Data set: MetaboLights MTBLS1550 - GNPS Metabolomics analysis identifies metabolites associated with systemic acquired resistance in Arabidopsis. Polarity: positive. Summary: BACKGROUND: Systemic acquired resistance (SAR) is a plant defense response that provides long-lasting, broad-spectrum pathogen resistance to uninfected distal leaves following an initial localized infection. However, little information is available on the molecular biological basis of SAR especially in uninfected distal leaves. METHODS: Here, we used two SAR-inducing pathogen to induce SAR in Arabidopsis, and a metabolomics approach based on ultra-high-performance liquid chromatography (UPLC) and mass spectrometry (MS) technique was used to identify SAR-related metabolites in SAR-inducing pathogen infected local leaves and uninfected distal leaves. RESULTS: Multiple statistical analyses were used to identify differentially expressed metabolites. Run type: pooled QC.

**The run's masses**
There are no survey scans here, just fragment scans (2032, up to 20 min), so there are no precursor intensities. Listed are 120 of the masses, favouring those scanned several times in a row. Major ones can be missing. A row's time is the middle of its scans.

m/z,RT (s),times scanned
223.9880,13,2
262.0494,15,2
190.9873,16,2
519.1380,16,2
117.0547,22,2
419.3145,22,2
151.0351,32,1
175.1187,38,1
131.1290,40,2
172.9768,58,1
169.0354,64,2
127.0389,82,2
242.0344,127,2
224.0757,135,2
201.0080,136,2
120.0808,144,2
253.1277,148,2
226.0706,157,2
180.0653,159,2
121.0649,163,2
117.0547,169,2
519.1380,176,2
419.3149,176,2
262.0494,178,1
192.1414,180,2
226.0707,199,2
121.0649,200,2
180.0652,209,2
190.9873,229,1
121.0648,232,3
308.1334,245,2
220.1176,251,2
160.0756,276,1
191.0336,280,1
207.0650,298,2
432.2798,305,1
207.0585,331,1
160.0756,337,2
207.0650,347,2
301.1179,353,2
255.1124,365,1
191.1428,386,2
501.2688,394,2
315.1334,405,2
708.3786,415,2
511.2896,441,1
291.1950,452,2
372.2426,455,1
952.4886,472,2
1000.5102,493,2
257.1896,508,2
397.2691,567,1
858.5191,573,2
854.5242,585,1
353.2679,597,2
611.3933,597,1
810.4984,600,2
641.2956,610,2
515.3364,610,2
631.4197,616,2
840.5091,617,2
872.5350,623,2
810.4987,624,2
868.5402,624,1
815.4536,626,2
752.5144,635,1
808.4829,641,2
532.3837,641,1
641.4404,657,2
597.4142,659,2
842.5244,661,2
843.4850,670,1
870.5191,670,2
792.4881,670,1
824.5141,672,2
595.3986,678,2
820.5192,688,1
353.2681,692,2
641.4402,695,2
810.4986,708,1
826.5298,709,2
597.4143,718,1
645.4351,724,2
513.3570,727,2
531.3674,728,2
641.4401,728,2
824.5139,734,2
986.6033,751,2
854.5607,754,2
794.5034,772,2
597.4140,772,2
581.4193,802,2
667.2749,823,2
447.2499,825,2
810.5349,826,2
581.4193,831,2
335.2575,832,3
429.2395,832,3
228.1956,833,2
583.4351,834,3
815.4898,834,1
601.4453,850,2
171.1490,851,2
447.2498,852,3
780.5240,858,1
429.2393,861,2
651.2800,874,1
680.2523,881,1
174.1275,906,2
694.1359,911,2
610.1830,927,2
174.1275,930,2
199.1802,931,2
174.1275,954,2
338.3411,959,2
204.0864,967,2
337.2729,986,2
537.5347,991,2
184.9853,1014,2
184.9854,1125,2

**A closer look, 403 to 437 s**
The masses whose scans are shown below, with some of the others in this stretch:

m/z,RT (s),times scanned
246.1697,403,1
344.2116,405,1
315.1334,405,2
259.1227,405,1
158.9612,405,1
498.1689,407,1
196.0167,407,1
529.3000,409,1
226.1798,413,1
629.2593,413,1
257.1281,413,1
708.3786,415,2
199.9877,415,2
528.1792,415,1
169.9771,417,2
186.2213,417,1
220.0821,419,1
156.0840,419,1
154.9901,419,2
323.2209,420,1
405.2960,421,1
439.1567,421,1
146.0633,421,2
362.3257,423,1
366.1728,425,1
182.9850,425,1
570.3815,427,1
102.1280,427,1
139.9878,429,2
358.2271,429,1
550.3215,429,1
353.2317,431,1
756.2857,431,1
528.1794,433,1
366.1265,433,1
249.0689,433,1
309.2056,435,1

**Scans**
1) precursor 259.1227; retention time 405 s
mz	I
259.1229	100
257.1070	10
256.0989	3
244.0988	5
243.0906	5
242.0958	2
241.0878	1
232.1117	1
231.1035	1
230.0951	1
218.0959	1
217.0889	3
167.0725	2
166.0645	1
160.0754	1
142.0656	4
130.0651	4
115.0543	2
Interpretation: Likely formula C18H14N2 ([M+H]+, ion C18H15N2+).

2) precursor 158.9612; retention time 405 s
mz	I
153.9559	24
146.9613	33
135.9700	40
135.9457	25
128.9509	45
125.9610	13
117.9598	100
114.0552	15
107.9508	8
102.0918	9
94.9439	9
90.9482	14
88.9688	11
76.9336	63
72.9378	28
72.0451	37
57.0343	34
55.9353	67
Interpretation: Likely inorganic or metal-containing ion.

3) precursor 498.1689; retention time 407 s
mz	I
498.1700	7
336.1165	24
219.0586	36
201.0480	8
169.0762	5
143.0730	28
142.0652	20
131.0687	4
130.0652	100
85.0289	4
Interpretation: Likely formula C25H27N3O6S ([M+H]+, ion C25H28N3O6S+).
Peak assignments: 85.0289 C4H5O2+; 130.0652 C9H8N+; 142.0652 C10H8N+; 143.0730 C10H9N+•; 169.0762 C11H9N2+; 201.0480 C11H9N2S+; 219.0586 C11H11N2OS+; 336.1165 C19H18N3OS+; 498.1700 C25H28N3O6S+ precursor

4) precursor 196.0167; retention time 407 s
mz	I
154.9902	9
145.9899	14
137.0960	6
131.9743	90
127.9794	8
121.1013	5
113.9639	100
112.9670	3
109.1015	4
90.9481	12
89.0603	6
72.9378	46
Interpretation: Likely inorganic or metal-containing ion.

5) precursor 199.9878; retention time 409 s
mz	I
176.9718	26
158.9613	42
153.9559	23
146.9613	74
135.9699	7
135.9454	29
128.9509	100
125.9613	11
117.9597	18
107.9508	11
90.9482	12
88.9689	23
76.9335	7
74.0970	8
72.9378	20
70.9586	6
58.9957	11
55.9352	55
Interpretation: Likely inorganic or metal-containing ion.

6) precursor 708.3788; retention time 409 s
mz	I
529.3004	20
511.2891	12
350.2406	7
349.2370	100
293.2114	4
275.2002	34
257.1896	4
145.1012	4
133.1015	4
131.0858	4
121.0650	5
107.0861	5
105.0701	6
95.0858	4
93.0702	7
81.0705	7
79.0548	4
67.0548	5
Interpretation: Tentatively CCC=CCC1C(=O)C=CC1CCCCCCCC(=O)OC(CO)COC1OC(COC2OC(CO)C(O)C(O)C2O)C(O)C(O)C1O or a related isomer (C33H54O15, [M+NH4]+).
Peak assignments: 67.0548 C5H7+; 81.0705 C6H9+; 93.0702 C7H9+; 95.0858 C7H11+; 105.0701 C8H9+; 107.0861 C8H11+; 121.0650 C8H9O+; 131.0858 C10H11+; 145.1012 C11H13+; 257.1896 C18H25O+; 275.2002 C18H27O2+; 293.2114 C18H29O3+; 349.2370 C21H33O4+; 529.3004 C27H45O10+
Possible structures for C33H54O15 [M+NH4]+ (probability): CCC=CCC1C(=O)C=CC1CCCCCCCC(=O)OC(CO)COC1OC(COC2OC(CO)C(O)C(O)C2O)C(O)C(O)C1O 5%; CCC=CCC1C(=O)C=CC1CCCCCCCC(=O)OCC(O)COC1OC(COC2OC(CO)C(O)C(O)C2O)C(O)C(O)C1O (in silico) 5%; other 90%

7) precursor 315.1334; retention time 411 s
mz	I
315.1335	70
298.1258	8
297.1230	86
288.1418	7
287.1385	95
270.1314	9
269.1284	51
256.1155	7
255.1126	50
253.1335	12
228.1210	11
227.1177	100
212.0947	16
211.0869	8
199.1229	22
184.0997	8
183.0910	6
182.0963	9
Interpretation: Tentatively C=CC1=C(C)C(=O)NC1=Cc1[nH]c(C=O)c(CCC(=O)O)c1C or a related isomer (C17H18N2O4, [M+H]+). Likely class: Tetrapyrroles and derivatives.
Peak assignments: 182.0963 C13H12N+; 199.1229 C13H15N2+; 211.0869 C13H11N2O+; 212.0947 C13H12N2O+•; 227.1177 C14H15N2O+ (loss of C3H4O3); 253.1335 C16H17N2O+ (loss of CH2O3); 255.1126 C15H15N2O2+ (loss of C2H4O2); 269.1284 C16H17N2O2+ (loss of CH2O2); 297.1230 C17H17N2O3+ (loss of H2O); 315.1335 C17H19N2O4+ precursor
Possible structures for C17H18N2O4 [M+H]+ (probability): C=CC1=C(C)C(=O)NC1=Cc1[nH]c(C=O)c(CCC(=O)O)c1C 27%; C=CC1=C(C)C(=Cc2[nH]c(C=O)c(CCC(=O)O)c2C)NC1=O 23%; other 50%

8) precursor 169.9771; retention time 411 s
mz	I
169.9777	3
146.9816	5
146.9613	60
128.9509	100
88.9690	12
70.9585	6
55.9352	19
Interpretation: Likely inorganic or metal-containing ion.

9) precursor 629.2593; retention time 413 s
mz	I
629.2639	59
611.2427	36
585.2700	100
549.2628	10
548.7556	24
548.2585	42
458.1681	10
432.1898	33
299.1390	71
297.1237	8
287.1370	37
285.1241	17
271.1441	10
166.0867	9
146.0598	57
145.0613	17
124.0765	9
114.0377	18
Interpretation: Likely formula C17H18N2O4 ([2M+H]+, ion C34H37N4O8+). This ion alone may not settle the call.
Peak assignments: 124.0765 C7H10NO+; 145.0613 C5H9N2O3+; 146.0598 C9H8NO+; 166.0867 C9H12NO2+; 271.1441 C16H19N2O2+; 285.1241 C16H17N2O3+; 287.1370 C13H21NO6+•; 297.1237 C17H17N2O3+; 299.1390 C17H19N2O3+; 432.1898 C22H28N2O7+•; 458.1681 C23H26N2O8+•; 585.2700 C33H37N4O6+ (loss of CO2); 629.2639 C34H37N4O8+ precursor

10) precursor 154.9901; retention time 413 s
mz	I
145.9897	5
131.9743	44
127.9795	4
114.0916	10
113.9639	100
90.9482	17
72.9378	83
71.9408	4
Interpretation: Likely inorganic or metal-containing ion.

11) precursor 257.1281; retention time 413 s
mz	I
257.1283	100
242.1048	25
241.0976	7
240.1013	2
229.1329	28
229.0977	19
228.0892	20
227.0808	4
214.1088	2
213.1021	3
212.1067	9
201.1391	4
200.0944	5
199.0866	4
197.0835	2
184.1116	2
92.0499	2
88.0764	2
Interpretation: The ion is C15H17N2O2+.
Peak assignments: 88.0764 C4H10NO+; 92.0499 C6H6N+; 184.1116 C13H14N+ (loss of C2H3NO2); 199.0866 C12H11N2O+ (loss of C3H6O); 200.0944 C12H12N2O+•; 201.1391 C13H17N2+ (loss of C2O2); 212.1067 C14H14NO+ (loss of CH3NO); 213.1021 C13H13N2O+ (loss of C2H4O); 228.0892 C13H12N2O2+•; 229.0977 C13H13N2O2+ (loss of C2H4); 241.0976 C14H13N2O2+ (loss of CH4); 242.1048 C14H14N2O2+•; 257.1283 C15H17N2O2+ precursor

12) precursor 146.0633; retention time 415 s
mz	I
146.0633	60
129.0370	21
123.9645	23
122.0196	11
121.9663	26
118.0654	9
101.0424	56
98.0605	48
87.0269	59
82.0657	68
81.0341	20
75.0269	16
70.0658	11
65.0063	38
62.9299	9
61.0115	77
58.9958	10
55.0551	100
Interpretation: Tentatively 5-methylsulfinylpentyl nitrile, C[S+]([O-])CCCCC#N (C6H11NOS, [M+H]+).
Peak assignments: 55.0551 C4H7+ (loss of C2H5NOS); 58.9958 C2H3S+ (loss of C4H9NO); 61.0115 C2H5S+ (loss of C4H7NO); 65.0063 CH5OS+ (loss of C5H7N); 70.0658 C4H8N+ (loss of C2H4OS); 75.0269 C3H7S+ (loss of C3H5NO); 81.0341 C5H5O+; 82.0657 C5H8N+ (loss of CH4OS); 87.0269 C4H7S+ (loss of C2H5NO); 98.0605 C5H8NO+ (loss of CH4S); 101.0424 C5H9S+ (loss of CH3NO); 129.0370 C6H9OS+ (loss of NH3); 146.0633 C6H12NOS+ precursor
Possible structures for C6H11NOS [M+H]+ (probability): 5-methylsulfinylpentyl nitrile, C[S+]([O-])CCCCC#N 54%; other 46%

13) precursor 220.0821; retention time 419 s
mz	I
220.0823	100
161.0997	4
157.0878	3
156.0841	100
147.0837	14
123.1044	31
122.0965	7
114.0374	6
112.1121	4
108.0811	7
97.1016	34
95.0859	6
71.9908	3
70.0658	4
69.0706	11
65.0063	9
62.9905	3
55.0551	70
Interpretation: Neutral formula C9H17NOS2 ([M+H]+); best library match 7-Methylsulfinylheptyl isothiocyanate, SMILES S(C)(=O)CCCCCCCN=C=S. Compound class: Organosulfur compounds / Sulfoxides.
Peak assignments: 55.0551 C4H7+; 65.0063 CH5OS+; 69.0706 C5H9+; 71.9908 C2H2NS+; 95.0859 C7H11+; 97.1016 C7H13+; 108.0811 C7H10N+; 112.1121 C7H14N+; 114.0374 C5H8NS+ (piece *CCCCN=C=S); 122.0965 C8H12N+; 147.0837 C7H15OS+ (piece *CCCCCCS(C)=O); 156.0841 C8H14NS+ (piece *CCCCCCCN=C=S); 220.0823 C9H18NOS2+ precursor

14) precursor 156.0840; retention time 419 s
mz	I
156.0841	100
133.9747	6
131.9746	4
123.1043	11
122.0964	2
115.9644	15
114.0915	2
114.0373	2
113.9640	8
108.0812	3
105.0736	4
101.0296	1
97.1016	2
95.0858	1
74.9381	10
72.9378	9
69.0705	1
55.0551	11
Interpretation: The ion is C8H14NS+. May be an in-source fragment.

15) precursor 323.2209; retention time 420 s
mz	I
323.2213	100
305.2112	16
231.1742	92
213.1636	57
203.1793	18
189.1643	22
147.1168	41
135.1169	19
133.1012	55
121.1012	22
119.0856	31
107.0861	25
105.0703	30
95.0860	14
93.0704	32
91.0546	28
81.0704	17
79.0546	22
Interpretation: The ion is C19H31O4+.
Peak assignments: 79.0546 C6H7+; 81.0704 C6H9+; 91.0546 C7H7+; 93.0704 C7H9+; 95.0860 C7H11+; 105.0703 C8H9+; 107.0861 C8H11+; 119.0856 C9H11+; 121.1012 C9H13+; 133.1012 C10H13+; 135.1169 C10H15+; 147.1168 C11H15+; 189.1643 C14H21+; 203.1793 C15H23+; 213.1636 C16H21+; 231.1742 C16H23O+ (loss of C3H8O3); 305.2112 C19H29O3+ (loss of H2O); 323.2213 C19H31O4+ precursor

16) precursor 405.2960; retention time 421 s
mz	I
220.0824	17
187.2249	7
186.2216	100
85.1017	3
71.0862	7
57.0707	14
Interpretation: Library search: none. Formula candidates: C20H41N2O6+ 0.22. Small ions: 71.0862 C5H11+.

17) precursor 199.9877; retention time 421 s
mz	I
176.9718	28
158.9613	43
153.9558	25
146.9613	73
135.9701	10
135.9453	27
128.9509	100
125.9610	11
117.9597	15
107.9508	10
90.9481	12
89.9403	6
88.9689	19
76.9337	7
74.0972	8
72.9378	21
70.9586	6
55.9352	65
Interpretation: Likely inorganic or metal-containing ion.

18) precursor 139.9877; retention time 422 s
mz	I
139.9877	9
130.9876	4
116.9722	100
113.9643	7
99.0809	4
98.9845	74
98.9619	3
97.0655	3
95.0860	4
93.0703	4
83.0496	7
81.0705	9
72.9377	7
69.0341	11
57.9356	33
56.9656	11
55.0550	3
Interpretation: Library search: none. No formula scored well.

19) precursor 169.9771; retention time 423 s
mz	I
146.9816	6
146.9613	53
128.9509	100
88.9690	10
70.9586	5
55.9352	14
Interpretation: Likely inorganic or metal-containing ion.

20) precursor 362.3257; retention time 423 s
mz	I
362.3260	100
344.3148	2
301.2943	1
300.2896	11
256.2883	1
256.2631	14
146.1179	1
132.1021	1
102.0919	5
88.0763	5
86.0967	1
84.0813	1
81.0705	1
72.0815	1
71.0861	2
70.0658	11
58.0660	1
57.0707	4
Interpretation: Tentatively CCCCCCCCCCCCN(CCOCCO)CCOCCO or a related isomer (C20H43NO4, [M+H]+). Likely class: Organonitrogen compounds.
Peak assignments: 57.0707 C4H9+; 58.0660 C3H8N+; 70.0658 C4H8N+; 71.0861 C5H11+; 72.0815 C4H10N+; 84.0813 C5H10N+; 86.0967 C5H12N+; 88.0763 C4H10NO+; 102.0919 C5H12NO+; 132.1021 C6H14NO2+; 146.1179 C7H16NO2+; 256.2631 C16H34NO+; 300.2896 C18H38NO2+ (loss of C2H6O2); 362.3260 C20H44NO4+ precursor

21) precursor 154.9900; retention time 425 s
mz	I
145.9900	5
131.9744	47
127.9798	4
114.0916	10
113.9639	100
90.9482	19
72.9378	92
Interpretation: Likely inorganic or metal-containing ion.

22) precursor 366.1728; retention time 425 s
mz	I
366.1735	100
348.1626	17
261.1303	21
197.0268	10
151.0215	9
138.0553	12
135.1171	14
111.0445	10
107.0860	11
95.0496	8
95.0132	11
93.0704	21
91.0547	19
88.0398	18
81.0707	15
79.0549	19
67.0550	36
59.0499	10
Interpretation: Ion formula probably C19H28NO4S+.
Peak assignments: 59.0499 C3H7O+; 67.0550 C5H7+; 79.0549 C6H7+; 81.0707 C6H9+; 88.0398 C3H6NO2+; 91.0547 C7H7+; 93.0704 C7H9+; 95.0132 C5H3O2+; 95.0496 C6H7O+; 107.0860 C8H11+; 111.0445 C6H7O2+; 135.1171 C10H15+; 138.0553 C7H8NO2+; 151.0215 C8H7OS+; 197.0268 C9H9O3S+; 261.1303 C16H21OS+; 348.1626 C19H26NO3S+ (loss of H2O); 366.1735 C19H28NO4S+ precursor

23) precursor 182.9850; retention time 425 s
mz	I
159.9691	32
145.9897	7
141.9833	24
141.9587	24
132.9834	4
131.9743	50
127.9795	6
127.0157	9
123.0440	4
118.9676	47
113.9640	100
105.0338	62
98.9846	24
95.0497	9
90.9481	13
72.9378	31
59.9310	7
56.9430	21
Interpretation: Likely inorganic or metal-containing ion.

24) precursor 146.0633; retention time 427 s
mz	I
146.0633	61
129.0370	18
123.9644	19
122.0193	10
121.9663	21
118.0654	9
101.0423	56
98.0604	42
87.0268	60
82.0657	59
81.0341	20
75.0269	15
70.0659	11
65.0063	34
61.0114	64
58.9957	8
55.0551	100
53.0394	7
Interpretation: Tentatively 5-methylsulfinylpentyl nitrile, C[S+]([O-])CCCCC#N (C6H11NOS, [M+H]+). Likely class: Sulfoxides.
Peak assignments: 53.0394 C4H5+ (loss of C2H7NOS); 55.0551 C4H7+ (loss of C2H5NOS); 58.9957 C2H3S+ (loss of C4H9NO); 61.0114 C2H5S+ (loss of C4H7NO); 65.0063 CH5OS+ (loss of C5H7N); 70.0659 C4H8N+ (loss of C2H4OS); 75.0269 C3H7S+ (loss of C3H5NO); 81.0341 C5H5O+; 82.0657 C5H8N+ (loss of CH4OS); 87.0268 C4H7S+ (loss of C2H5NO); 98.0604 C5H8NO+ (loss of CH4S); 101.0423 C5H9S+ (loss of CH3NO); 129.0370 C6H9OS+ (loss of NH3); 146.0633 C6H12NOS+ precursor
Possible structures for C6H11NOS [M+H]+ (probability): 5-methylsulfinylpentyl nitrile, C[S+]([O-])CCCCC#N 65%; other 35%

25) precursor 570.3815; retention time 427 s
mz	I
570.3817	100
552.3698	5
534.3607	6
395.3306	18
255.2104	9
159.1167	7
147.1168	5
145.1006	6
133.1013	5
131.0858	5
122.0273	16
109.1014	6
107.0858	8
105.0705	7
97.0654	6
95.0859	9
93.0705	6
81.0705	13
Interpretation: Likely formula C31H55NO6S ([M+H]+, ion C31H56NO6S+).
Peak assignments: 81.0705 C6H9+; 93.0705 C7H9+; 95.0859 C7H11+; 97.0654 C6H9O+; 105.0705 C8H9+; 107.0858 C8H11+; 109.1014 C8H13+; 122.0273 C3H8NO2S+; 131.0858 C10H11+; 133.1013 C10H13+; 145.1006 C11H13+; 147.1168 C11H15+; 159.1167 C12H15+; 255.2104 C19H27+; 395.3306 C28H43O+; 534.3607 C31H52NO4S+ (loss of 2 H2O); 570.3817 C31H56NO6S+ precursor

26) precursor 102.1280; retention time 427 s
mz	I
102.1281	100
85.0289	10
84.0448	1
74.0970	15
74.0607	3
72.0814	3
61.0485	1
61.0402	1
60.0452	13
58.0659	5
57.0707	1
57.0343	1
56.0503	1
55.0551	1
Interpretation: Tentatively Triethylamine, CCN(CC)CC (C6H15N, [M+H]+).

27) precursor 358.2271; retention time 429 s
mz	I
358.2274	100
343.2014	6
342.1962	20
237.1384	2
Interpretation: Tentatively CNc1ccc(C(=C2C=CC(=[N+](C)C)C=C2)c2ccc(N(C)C)cc2)cc1 (C24H28N3, [M]+). Likely class: Benzene and substituted derivatives.
Peak assignments: 237.1384 C16H17N2+; 342.1962 C23H24N3+ (loss of CH4); 358.2274 C24H28N3+ precursor
Possible structures for C24H28N3 [M]+ (probability): CNc1ccc(C(=C2C=CC(=[N+](C)C)C=C2)c2ccc(N(C)C)cc2)cc1 60%; other 40%

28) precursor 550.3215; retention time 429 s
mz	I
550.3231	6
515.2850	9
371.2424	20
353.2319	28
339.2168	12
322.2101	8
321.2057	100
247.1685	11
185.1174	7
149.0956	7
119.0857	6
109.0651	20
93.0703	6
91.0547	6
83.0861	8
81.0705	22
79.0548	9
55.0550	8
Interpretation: Likely formula C26H44O11 ([M+NH4]+, ion C26H48NO11+).

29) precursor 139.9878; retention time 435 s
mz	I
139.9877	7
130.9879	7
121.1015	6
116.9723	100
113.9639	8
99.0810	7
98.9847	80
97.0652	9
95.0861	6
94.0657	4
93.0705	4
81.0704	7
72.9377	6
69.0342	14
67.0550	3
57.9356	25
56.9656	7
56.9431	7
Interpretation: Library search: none. No formula scored well.

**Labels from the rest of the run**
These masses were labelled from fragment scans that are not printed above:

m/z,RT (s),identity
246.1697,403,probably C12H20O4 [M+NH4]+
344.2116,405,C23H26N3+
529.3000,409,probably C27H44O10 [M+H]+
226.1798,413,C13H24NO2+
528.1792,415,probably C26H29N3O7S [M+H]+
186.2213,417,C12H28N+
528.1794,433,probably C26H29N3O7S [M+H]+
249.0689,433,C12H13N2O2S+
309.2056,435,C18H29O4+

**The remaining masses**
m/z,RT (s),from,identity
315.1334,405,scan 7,"tentatively C=CC1=C(C)C(=O)NC1=Cc1[nH]c(C=O)c(CCC(=O)O)c1C or an isomer, C17H18N2O4 [M+H]+"
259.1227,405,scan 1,probably C18H14N2 [M+H]+
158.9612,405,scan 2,probably an inorganic or metal-containing ion
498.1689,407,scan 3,probably C25H27N3O6S [M+H]+
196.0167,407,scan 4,probably an inorganic or metal-containing ion
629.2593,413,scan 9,probably C17H18N2O4 [2M+H]+
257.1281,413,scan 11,C15H17N2O2+
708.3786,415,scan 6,"tentatively CCC=CCC1C(=O)C=CC1CCCCCCCC(=O)OC(CO)COC1OC(COC2OC(CO)C(O)C(O)C2O)C(O)C(O)C1O or an isomer, C33H54O15 [M+NH4]+"
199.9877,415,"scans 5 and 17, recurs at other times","probably an inorganic or metal-containing ion (perhaps background, or a peak's tail)"
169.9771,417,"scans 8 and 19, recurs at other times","probably an inorganic or metal-containing ion (perhaps background, or a peak's tail)"
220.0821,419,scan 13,"putatively 7-Methylsulfinylheptyl isothiocyanate, C9H17NOS2 [M+H]+"
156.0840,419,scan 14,probably C8H14NS+
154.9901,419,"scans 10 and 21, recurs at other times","probably an inorganic or metal-containing ion (perhaps background, or a peak's tail)"
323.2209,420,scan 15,C19H31O4+
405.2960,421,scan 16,no label
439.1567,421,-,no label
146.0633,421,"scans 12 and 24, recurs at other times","tentatively 5-methylsulfinylpentyl nitrile, C6H11NOS [M+H]+ (perhaps background, or a peak's tail)"
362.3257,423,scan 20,"tentatively CCCCCCCCCCCCN(CCOCCO)CCOCCO or an isomer, C20H43NO4 [M+H]+, usually a lab contaminant"
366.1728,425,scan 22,tentatively C19H28NO4S+
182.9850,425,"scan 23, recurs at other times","probably an inorganic or metal-containing ion (perhaps background, or a peak's tail)"
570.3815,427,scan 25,probably C31H55NO6S [M+H]+
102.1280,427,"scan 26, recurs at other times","tentatively Triethylamine, C6H15N [M+H]+, usually a lab contaminant (perhaps background, or a peak's tail)"
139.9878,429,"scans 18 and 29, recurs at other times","no label (perhaps background, or a peak's tail)"
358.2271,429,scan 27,"tentatively CNc1ccc(C(=C2C=CC(=[N+](C)C)C=C2)c2ccc(N(C)C)cc2)cc1, C24H28N3 [M]+, usually a lab contaminant"
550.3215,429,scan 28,probably C26H44O11 [M+NH4]+
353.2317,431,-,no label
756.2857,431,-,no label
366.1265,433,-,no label